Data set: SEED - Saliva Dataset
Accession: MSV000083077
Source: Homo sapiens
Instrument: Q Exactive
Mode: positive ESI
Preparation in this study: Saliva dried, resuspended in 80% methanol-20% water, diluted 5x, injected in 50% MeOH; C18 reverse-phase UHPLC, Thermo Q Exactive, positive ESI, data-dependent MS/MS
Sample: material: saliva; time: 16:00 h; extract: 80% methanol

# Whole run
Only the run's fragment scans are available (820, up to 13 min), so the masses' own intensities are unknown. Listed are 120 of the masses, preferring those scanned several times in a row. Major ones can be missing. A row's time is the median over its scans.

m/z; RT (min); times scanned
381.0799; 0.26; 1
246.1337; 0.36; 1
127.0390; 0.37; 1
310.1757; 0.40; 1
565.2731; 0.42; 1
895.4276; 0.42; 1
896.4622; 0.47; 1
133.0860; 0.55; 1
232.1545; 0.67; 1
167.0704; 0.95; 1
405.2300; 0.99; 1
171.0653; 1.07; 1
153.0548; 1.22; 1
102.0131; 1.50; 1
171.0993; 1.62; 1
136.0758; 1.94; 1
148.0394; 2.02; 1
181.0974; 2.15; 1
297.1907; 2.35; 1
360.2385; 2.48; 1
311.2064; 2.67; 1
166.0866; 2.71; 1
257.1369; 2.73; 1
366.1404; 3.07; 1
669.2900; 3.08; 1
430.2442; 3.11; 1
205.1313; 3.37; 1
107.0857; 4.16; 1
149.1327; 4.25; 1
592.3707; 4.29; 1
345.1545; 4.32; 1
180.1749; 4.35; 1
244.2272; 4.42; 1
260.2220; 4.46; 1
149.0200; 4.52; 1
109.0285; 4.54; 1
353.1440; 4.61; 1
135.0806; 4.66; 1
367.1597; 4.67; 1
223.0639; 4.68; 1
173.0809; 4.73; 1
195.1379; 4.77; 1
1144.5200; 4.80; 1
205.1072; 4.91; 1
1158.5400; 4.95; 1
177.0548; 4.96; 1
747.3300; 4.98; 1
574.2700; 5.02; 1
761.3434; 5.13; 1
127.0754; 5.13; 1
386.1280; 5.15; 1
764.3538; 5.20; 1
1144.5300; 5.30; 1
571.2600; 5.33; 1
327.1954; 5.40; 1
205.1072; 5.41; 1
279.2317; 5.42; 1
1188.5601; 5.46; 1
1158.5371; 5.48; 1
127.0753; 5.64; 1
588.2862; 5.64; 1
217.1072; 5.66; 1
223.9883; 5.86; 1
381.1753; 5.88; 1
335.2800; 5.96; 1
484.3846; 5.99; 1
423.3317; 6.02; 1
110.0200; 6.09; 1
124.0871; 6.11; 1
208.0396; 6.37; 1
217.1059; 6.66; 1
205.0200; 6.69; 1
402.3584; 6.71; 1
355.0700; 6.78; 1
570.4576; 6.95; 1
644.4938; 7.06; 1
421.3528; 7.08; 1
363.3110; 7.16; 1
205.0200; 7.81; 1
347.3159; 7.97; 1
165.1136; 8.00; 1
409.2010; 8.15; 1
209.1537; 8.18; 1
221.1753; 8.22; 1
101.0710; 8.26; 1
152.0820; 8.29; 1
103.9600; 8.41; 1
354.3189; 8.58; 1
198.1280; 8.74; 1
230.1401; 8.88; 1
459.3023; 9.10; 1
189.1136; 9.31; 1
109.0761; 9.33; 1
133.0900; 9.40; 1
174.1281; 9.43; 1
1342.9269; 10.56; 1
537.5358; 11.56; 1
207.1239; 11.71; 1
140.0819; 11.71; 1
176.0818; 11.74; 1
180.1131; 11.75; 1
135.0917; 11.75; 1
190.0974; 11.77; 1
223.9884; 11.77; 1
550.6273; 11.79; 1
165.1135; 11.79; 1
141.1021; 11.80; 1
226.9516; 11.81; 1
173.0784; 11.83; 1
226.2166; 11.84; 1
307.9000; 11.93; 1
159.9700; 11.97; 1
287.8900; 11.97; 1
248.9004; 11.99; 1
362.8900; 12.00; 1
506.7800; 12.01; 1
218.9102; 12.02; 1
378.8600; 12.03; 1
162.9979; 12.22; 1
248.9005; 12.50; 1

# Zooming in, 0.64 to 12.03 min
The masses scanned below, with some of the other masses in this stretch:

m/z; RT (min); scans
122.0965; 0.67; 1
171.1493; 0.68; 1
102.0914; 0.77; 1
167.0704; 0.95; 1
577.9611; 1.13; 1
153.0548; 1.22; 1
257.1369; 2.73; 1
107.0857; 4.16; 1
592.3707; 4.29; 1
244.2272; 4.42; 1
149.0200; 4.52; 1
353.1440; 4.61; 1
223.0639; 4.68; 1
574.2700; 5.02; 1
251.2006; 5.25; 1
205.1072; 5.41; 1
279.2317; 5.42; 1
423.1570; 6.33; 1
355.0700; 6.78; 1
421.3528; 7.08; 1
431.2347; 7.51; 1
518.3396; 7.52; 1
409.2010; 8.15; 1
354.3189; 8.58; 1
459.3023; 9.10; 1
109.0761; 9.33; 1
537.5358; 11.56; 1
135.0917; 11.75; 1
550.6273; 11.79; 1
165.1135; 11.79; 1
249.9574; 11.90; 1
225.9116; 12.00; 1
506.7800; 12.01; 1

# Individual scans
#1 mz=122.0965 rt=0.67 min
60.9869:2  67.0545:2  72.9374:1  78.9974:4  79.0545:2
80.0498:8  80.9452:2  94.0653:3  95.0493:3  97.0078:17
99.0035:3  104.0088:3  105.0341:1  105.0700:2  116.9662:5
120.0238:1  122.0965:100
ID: Composition C8H12N+; not identified further.

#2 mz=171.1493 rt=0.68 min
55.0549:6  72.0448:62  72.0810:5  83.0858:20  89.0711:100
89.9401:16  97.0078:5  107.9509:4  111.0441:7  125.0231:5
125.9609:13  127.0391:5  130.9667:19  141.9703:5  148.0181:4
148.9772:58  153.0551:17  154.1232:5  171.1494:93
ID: [M+H]+ of C9H18N2O; a weak lead is 3-Cyclohexyl-1,1-dimethylurea, CN(C)C(=O)NC1CCCCC1 or something close to it.
Ranked candidates for C9H18N2O [M+H]+: 3-Cyclohexyl-1,1-dimethylurea, CN(C)C(=O)NC1CCCCC1: 0.24; other: 0.76
Peaks: 171.1494 C9H19N2O+ (precursor); 154.1232 C9H16NO+ loss of NH3; 89.0711 C3H9N2O+ loss of C6H10; 83.0858 C6H11+ loss of C3H8N2O; 72.0810 C4H10N+ loss of C5H9NO; 72.0448 C3H6NO+ loss of C6H13N; 55.0549 C4H7+

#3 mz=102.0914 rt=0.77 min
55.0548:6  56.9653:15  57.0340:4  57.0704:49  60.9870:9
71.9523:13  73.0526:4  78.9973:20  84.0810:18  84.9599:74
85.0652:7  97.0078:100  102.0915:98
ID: Composition C5H12NO+; not identified further. Some main peaks are unassigned, so the spectrum may be mixed.

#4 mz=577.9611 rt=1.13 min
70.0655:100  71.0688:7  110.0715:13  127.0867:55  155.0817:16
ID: Fragments with one fitting formula: 155.0817 C7H11N2O2+, 127.0867 C6H11N2O+, 110.0715 C5H8N3+, 70.0655 C4H8N+. Commonly read as 70.0655 (proline immonium), though other structures fit.

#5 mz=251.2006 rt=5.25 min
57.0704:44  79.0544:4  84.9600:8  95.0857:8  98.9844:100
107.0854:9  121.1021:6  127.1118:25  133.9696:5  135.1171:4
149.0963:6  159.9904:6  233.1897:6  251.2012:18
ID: Composition C16H27O2+; not identified further. Some main peaks are unassigned, so the spectrum may be mixed.

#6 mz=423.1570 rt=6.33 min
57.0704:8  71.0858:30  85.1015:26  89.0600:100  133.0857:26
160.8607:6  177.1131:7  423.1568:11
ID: Fragments with one fitting formula: 89.0600 C4H9O2+, 85.1015 C6H13+, 71.0858 C5H11+, 57.0704 C4H9+. Commonly read as 89.0600 (polyethylene glycol unit), though other structures fit. Tentative formulas, best first: C21H28O7P+ 0.42.

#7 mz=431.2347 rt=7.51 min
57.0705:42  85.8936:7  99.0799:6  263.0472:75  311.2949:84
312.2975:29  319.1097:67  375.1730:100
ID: Ion formula probably C25H36O4P+. This scan alone may not settle the call.
Peaks: 375.1730 C21H28O4P+ loss of C4H8; 319.1097 C17H20O4P+; 263.0472 C13H12O4P+; 99.0799 C6H11O+; 57.0705 C4H9+

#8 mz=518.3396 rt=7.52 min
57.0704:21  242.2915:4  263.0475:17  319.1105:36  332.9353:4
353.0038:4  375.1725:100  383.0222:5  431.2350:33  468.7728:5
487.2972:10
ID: Tentative formulas, best first: C30H49NO4P+ 0.78. Top candidate: [M+H]+ of C30H48NO4P. If C30H49NO4P+: fragments: 487.2972 C29H44O4P+, 431.2350 C25H36O4P+, 375.1725 C21H28O4P+, 319.1105 C17H20O4P+, 263.0475 C13H12O4P+, 57.0704 C4H9+.

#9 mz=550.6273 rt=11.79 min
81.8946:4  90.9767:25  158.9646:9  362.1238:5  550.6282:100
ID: Likely inorganic or metal-containing ion.

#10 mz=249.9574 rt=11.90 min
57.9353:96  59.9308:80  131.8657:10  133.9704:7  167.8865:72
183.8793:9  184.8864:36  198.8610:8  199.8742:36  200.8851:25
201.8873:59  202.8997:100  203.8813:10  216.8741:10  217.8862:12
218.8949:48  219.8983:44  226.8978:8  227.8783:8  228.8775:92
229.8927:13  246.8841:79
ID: Likely inorganic or metal-containing ion.

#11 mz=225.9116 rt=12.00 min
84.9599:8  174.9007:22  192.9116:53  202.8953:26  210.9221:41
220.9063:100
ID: Likely inorganic or metal-containing ion.

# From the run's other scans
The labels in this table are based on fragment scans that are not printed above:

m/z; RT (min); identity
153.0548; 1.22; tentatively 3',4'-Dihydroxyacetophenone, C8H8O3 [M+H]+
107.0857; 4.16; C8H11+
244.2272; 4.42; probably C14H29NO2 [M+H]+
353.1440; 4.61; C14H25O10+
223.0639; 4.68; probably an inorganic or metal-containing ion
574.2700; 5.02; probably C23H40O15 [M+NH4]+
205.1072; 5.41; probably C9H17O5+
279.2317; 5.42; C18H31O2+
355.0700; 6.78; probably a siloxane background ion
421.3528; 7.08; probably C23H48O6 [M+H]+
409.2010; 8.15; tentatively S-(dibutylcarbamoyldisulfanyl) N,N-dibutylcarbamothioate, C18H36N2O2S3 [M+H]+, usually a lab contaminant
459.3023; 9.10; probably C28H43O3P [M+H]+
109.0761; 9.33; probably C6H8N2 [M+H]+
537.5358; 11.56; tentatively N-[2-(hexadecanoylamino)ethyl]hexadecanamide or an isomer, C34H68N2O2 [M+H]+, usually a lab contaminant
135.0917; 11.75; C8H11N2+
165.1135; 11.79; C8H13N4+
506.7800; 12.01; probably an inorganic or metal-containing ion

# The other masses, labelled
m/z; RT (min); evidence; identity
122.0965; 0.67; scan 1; probably C8H12N+
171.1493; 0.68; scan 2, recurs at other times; tentatively 3-Cyclohexyl-1,1-dimethylurea or an isomer, C9H18N2O [M+H]+ (perhaps background, or a peak's tail)
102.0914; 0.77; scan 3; probably C5H12NO+ (the spectrum may be mixed)
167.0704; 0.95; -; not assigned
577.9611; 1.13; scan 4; not assigned
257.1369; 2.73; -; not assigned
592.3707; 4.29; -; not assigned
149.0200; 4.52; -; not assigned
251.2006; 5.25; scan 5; probably C16H27O2+ (the spectrum may be mixed)
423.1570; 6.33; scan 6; not assigned
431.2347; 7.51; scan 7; tentatively C25H36O4P+
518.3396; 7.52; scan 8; not assigned
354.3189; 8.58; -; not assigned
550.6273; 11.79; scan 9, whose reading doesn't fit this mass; not assigned
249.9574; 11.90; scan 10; probably an inorganic or metal-containing ion
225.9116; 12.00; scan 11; probably an inorganic or metal-containing ion